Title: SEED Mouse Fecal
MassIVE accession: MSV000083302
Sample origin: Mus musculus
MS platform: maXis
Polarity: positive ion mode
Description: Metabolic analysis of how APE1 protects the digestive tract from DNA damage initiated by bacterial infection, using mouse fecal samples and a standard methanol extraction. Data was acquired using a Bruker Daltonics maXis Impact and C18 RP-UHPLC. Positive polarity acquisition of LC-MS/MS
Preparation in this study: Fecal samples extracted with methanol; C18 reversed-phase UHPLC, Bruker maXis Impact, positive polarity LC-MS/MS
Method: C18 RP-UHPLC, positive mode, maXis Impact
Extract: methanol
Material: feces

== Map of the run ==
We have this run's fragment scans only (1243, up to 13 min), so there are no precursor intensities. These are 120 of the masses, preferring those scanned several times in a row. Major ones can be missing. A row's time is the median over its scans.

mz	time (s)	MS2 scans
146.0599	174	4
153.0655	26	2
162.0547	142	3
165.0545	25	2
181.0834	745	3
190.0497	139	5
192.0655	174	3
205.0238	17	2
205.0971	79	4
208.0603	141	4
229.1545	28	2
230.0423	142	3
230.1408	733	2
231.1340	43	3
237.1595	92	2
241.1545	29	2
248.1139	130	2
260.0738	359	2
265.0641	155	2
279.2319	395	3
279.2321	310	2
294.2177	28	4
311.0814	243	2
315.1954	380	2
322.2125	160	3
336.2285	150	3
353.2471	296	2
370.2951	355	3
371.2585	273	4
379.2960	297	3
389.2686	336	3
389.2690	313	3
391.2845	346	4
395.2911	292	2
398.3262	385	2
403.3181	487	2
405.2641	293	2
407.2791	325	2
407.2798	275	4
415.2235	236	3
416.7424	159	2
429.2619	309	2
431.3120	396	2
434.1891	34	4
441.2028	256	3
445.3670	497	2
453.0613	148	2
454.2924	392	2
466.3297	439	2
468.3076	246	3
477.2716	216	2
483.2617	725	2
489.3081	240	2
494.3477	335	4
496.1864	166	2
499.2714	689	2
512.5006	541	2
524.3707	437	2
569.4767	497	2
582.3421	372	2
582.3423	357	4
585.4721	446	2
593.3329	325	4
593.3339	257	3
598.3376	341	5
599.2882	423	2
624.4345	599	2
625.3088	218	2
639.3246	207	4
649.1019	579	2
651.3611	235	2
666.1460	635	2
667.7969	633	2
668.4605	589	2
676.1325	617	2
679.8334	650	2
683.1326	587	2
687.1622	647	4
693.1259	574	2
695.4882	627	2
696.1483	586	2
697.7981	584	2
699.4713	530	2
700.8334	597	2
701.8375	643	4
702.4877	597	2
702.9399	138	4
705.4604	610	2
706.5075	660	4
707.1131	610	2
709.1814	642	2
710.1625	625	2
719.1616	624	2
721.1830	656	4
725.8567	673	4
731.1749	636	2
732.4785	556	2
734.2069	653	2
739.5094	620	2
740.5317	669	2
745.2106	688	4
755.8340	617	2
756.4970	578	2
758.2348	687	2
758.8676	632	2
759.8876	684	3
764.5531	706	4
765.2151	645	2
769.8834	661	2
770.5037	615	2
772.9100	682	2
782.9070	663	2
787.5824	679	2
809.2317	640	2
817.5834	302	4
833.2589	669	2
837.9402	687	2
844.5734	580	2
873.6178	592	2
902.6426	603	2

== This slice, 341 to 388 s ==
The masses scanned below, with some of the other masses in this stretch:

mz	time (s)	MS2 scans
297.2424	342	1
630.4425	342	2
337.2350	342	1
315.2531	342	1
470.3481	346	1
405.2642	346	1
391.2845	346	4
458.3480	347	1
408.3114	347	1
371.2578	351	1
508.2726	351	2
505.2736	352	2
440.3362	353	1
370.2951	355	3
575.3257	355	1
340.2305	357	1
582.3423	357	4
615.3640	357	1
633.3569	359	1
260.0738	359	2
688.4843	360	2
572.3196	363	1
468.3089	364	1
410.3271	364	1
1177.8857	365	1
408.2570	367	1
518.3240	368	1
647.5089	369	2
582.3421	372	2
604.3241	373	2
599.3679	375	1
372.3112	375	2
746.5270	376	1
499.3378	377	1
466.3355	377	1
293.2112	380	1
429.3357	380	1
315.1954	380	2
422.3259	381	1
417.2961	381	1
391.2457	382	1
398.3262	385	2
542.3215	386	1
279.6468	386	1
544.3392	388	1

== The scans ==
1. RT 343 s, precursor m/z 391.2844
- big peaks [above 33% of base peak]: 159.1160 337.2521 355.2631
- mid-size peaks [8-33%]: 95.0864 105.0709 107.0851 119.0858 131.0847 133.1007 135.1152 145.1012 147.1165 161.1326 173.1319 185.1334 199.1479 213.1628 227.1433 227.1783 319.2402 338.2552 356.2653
Assigned ions: 355.2631 C24H35O2+, 337.2521 C24H33O+, 159.1160 C12H15+. C24H39O4+; most likely C24H38O4 as [M+H]+. No structure assigned. (p = 0.78). Likely class: Steroids and steroid derivatives.
Chance of each structure for C24H38O4 [M+H]+:
6% 3beta,6beta-Dihydroxychol-4-en-24-oic Acid, CC(CCC(=O)O)C1CCC2C3CC(O)C4=CC(O)CCC4(C)C3CCC12C
6% 3beta,7beta-Dihydroxychol-5-en-24-oic Acid, CC(CCC(=O)O)C1CCC2C3C(O)C=C4CC(O)CCC4(C)C3CCC12C
88% not listed

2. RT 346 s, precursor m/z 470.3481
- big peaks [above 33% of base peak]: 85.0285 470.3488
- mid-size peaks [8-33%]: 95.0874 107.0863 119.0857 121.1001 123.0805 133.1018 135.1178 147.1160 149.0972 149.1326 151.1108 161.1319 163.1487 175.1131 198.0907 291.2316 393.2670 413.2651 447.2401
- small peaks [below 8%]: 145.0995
Fragments: 291.2316 C19H31O2+, 198.0907 C13H12NO+, 85.0285 C4H5O2+. Lipid: CAR 19:2;O2 (C26H47NO6, [M+H]+).

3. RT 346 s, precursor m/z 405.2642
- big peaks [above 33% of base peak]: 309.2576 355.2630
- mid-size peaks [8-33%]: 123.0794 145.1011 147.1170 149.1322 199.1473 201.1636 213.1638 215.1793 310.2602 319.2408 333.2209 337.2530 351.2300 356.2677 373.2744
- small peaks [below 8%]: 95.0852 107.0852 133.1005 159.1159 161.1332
Fragment formulas: 351.2300 C24H31O2+, 309.2576 C23H33+, 213.1638 C16H21+, 199.1473 C15H19+, 149.1322 C11H17+, 145.1011 C11H13+. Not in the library, but it fragments like 12-Ketolithocholic acid (CC(CCC(=O)O)C1CCC2C3CCC4CC(O)CCC4(C)C3CC(=O)C12C) offset by +13.9793 = +O -H2. Ion C24H37O5+, neutral C24H36O5. Probably CH2 oxidized to a carbonyl; the site is not known. The link is tentative.

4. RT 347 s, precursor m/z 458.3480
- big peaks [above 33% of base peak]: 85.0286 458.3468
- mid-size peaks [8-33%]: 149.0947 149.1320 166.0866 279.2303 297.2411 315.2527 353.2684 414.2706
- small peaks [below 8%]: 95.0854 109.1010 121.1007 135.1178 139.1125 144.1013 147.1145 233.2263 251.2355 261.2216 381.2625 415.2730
Peaks explained: 315.2527 C18H35O4+, 85.0286 C4H5O2+. acylcarnitine; CAR 18:1;O2; C25H47NO6; [M+H]+. The places of the oxygens and of any double bond are not determined.

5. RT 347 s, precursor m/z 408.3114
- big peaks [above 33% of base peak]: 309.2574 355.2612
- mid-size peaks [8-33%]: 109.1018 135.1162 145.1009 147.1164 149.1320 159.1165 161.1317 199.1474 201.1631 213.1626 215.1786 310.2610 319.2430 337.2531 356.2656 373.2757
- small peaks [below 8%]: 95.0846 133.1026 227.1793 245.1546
Elutes with scan 1, and together they fit one molecule, C24H38O4, as [M+H]+ there and [M+NH4]+ here. Assigned ions: 355.2612 C24H35O2+, 309.2574 C23H33+. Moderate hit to 12-Ketolithocholic acid, CC(CCC(=O)O)C1CCC2C3CCC4CC(O)CCC4(C)C3CC(=O)C12C; C24H38O4 as [M+NH4]+. The formula is firmer than the structure.

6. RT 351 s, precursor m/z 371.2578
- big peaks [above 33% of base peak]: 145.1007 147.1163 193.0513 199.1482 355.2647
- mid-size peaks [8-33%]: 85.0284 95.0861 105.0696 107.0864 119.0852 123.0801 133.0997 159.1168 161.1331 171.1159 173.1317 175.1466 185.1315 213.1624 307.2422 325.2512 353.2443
Fragment formulas: 199.1482 C15H19+, 147.1163 C11H15+, 145.1007 C11H13+. The ion is C24H35O3+. (p = 1.00). Likely class: Steroids and steroid derivatives.
Chance of each structure for C24H36O4 [M+H-H2O]+:
42% 3,12-Diketocholanic acid, CC(CCC(=O)O)C1CCC2C3CCC4CC(=O)CCC4(C)C3CC(=O)C12C
58% not listed

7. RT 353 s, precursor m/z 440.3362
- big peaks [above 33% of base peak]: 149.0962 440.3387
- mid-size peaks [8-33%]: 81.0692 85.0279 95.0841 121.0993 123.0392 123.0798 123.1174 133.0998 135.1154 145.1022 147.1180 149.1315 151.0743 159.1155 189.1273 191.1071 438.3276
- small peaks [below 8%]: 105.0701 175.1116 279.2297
Assigned product ions: 191.1071 C12H15O2+, 189.1273 C13H17O+, 151.0743 C9H11O2+, 149.0962 C10H13O+, 123.0798 C8H11O+, 85.0279 C4H5O2+. Ion formula probably C25H46NO5+. (p = 0.74)

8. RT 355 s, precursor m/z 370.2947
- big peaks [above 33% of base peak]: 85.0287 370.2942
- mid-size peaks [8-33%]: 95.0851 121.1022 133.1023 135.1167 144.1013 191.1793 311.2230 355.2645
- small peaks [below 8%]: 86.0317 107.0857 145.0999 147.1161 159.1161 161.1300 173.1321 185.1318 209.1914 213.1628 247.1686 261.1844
Assigned ions: 191.1793 C14H23+, 173.1321 C13H17+, 144.1013 C7H14NO2+, 135.1167 C10H15+, 95.0851 C7H11+, 85.0287 C4H5O2+. Lipid: CAR 14:1 (C21H39NO4, [M+H]+).

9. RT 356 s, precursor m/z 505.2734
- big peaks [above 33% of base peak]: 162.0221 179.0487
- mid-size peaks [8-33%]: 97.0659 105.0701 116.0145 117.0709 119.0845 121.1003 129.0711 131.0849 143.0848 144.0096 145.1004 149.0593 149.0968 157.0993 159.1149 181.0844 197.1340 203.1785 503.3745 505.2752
Assigned product ions: 162.0221 C5H8NO3S+, 145.1004 C11H13+, 131.0849 C10H11+. Ion formula probably C27H41N2O5S+. (p = 0.57)

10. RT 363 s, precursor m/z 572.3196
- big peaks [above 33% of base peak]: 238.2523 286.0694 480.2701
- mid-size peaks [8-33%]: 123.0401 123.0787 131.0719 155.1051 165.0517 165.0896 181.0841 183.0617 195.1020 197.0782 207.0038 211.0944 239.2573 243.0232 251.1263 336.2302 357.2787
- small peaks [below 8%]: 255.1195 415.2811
No formula scored well. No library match.

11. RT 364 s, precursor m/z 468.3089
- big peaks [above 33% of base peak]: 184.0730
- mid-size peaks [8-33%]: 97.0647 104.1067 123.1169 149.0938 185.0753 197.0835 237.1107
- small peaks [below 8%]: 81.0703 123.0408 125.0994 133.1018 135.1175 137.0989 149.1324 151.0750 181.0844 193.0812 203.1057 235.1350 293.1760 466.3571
Assigned product ions: 184.0730 C5H15NO4P+, 123.1169 C9H15+, 104.1067 C5H14NO+. LPC 14:0, C22H46NO7P, [M+H]+; lysophosphatidylcholine by its class-specific fragments.

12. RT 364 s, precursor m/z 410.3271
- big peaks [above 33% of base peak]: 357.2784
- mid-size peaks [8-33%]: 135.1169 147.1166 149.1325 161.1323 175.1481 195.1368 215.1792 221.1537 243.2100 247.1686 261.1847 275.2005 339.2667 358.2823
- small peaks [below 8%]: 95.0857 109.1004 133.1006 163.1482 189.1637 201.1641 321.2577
Fragment formulas: 357.2784 C24H37O2+, 215.1792 C16H23+, 161.1323 C12H17+, 135.1169 C10H15+. [M+NH4]+ of C24H40O4. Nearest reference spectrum Deoxycholic acid, C1CC2C3CCC4CC(O)CCC4(C)C3CC(O)C2(C)C1C(C)CCC(=O)O; the fit is partial, so an isomer is as likely. The isomer ChenoDeoxyCholic acid (CC(CCC(=O)O)C1CCC2C3C(O)CC4CC(O)CCC4(C)C3CCC12C) fits about as well.

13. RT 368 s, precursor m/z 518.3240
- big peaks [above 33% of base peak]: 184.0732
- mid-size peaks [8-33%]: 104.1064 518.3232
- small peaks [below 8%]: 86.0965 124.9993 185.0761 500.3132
Fragments: 184.0732 C5H15NO4P+, 124.9993 C2H6O4P+, 104.1064 C5H14NO+, 86.0965 C5H12N+. lysophosphatidylcholine; LPC 18:3; C26H48NO7P; [M+H]+.

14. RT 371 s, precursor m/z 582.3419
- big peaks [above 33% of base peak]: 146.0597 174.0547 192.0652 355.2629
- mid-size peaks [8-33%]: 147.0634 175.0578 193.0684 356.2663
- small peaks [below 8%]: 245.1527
The ion is C34H48NO7+. This ion alone may not settle the call. (p = 0.94)

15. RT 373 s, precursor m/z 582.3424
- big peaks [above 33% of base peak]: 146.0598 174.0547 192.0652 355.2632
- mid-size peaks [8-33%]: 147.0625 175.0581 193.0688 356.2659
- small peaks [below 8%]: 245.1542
The ion is C34H48NO7+. This ion alone may not settle the call. (p = 0.94)

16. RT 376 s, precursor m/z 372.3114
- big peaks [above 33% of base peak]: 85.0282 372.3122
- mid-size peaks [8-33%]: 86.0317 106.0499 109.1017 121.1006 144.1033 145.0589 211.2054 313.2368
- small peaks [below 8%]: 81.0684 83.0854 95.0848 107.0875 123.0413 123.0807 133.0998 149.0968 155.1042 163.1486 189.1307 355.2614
Fragments: 313.2368 C18H33O4+, 211.2054 C14H27O+, 106.0499 C3H8NO3+, 85.0282 C4H5O2+. The ion is C21H42NO4+. (p = 0.99)

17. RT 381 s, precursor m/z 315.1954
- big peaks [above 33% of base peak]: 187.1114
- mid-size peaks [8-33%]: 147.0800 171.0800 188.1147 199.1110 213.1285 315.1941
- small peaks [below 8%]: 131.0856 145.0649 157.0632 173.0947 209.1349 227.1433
Assigned ions: 199.1110 C14H15O+, 187.1114 C13H15O+, 171.0800 C12H11O+. 1,4a-dimethyl-9-oxo-7-propan-2-yl-3,4,10,10a-tetrahydro-2H-phenanthrene-1-carboxylic acid, C20H26O3, [M+H]+, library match (level 2). SMILES CC(C)c1ccc2c(c1)C(=O)CC1C(C)(C(=O)O)CCCC21C

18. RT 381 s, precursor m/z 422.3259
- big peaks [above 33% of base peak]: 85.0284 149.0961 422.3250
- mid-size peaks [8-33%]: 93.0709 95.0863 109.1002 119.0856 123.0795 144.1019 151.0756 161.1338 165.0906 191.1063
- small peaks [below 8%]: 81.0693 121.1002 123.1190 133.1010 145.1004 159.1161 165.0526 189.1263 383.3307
Fragment formulas: 149.0961 C10H13O+, 109.1002 C8H13+, 95.0863 C7H11+, 85.0284 C4H5O2+. The ion is C25H44NO4+. (p = 0.99) Likely class: Fatty Acyls.

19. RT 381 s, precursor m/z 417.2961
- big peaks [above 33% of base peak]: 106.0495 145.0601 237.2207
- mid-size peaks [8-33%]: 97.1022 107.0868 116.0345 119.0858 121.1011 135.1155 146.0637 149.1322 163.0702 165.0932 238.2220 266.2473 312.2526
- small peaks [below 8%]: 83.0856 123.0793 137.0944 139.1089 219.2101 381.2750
Fragments: 266.2473 C17H32NO+, 237.2207 C16H29O+, 145.0601 C5H9N2O3+, 106.0495 C3H8NO3+. C21H41N2O6+; most likely C21H40N2O6 as [M+H]+. No structure assigned. (p = 0.93).
Chance of each structure for C21H40N2O6 [M+H]+:
13% CCCCCCCCCCCCCC(O)CC(=O)NCC(=O)NC(CO)C(=O)O (in silico)
7% CC(C)CCCCCCCCCCC(O)CC(=O)NCC(=O)NC(CO)C(=O)O (in silico)
80% not listed

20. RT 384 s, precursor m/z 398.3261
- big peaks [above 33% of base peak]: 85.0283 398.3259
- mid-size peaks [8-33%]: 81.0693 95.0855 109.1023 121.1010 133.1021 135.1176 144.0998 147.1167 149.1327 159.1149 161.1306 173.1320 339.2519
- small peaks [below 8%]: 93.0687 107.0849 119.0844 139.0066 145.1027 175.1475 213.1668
Fragment formulas: 149.1327 C11H17+, 95.0855 C7H11+, 85.0283 C4H5O2+. The ion is C23H44NO4+. (p = 0.99)

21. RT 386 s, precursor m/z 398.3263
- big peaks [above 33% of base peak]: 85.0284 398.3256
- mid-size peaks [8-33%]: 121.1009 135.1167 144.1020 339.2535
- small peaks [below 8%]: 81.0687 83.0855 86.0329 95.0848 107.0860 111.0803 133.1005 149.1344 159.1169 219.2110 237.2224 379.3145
Fragments: 339.2535 C20H35O4+, 159.1169 C12H15+, 144.1020 C7H14NO2+, 135.1167 C10H15+, 121.1009 C9H13+, 85.0284 C4H5O2+. [M+H]+ of CAR 16:1, C23H43NO4 (rule-based lipid annotation).

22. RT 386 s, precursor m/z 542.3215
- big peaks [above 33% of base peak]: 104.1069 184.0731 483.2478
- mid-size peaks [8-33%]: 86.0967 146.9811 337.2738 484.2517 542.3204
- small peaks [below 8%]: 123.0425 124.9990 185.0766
Assigned product ions: 483.2478 C23H41NaO7P+, 104.1069 C5H14NO+. The ion is C26H50NNaO7P+. (p = 0.97)

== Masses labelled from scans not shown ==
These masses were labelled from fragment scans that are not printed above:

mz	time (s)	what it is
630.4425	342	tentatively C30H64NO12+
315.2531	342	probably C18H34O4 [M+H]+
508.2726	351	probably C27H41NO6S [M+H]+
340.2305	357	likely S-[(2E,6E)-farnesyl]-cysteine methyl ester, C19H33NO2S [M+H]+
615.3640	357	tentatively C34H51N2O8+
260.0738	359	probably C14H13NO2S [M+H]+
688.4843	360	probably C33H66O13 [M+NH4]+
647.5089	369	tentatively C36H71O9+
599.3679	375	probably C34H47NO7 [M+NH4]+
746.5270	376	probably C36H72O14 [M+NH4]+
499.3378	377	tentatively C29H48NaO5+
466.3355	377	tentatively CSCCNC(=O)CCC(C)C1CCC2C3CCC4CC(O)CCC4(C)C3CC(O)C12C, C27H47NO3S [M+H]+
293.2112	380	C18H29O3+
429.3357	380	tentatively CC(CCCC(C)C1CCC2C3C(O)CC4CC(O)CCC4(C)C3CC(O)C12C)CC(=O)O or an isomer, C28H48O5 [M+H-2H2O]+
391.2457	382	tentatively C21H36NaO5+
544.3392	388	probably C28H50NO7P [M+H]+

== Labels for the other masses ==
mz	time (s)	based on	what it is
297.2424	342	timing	probably [M+H-H2O]+ of the molecule that gives 315.2531 (C18H34O4)
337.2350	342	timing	probably [M+Na]+ of the molecule that gives 315.2531 (C18H34O4)
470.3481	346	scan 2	CAR 19:2;O2, C26H47NO6 [M+H]+
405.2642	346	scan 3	C24H37O5+
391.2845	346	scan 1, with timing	probably [M+H]+ of the molecule that gives 408.3114 (tentatively 12-Ketolithocholic acid or an isomer)
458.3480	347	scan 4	CAR 18:1;O2, C25H47NO6 [M+H]+
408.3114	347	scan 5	tentatively 12-Ketolithocholic acid or an isomer, C24H38O4 [M+NH4]+
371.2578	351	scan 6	C24H35O3+
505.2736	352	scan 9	tentatively C27H41N2O5S+
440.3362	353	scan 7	tentatively C25H46NO5+
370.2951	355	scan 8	CAR 14:1, C21H39NO4 [M+H]+
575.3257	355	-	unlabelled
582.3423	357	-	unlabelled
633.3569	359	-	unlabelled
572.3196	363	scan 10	unlabelled
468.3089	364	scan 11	LPC 14:0, C22H46NO7P [M+H]+
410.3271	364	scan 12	tentatively Deoxycholic acid or an isomer, C24H40O4 [M+NH4]+
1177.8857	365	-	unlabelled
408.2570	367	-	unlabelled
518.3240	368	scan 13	LPC 18:3, C26H48NO7P [M+H]+
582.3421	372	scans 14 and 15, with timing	probably [M+H]+ of the molecule that gives 599.3679 (C34H47NO7)
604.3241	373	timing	probably [M+Na]+ of the molecule that gives 599.3679 (C34H47NO7)
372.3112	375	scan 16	C21H42NO4+
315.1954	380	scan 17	putatively 1,4a-dimethyl-9-oxo-7-propan-2-yl-3,4,10,10a-tetrahydro-2H-phenanthrene-1-carboxylic acid, C20H26O3 [M+H]+
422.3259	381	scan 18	C25H44NO4+
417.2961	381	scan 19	probably C21H40N2O6 [M+H]+
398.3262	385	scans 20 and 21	CAR 16:1, C23H43NO4 [M+H]+
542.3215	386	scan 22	C26H50NNaO7P+
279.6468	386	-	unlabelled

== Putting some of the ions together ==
- At 342 s, 3 masses probably come from one molecule, C18H34O4: 315.2531 [M+H]+, 337.2350 [M+Na]+ and 297.2424 [M+H-H2O]+.
- At 347 s, 2 masses probably come from one molecule, tentatively 12-Ketolithocholic acid or an isomer (C24H38O4): 408.3114 [M+NH4]+ and 391.2845 [M+H]+.
- At 375 s, 3 masses probably come from one molecule, C34H47NO7: 599.3679 [M+NH4]+, 582.3421 [M+H]+ and 604.3241 [M+Na]+.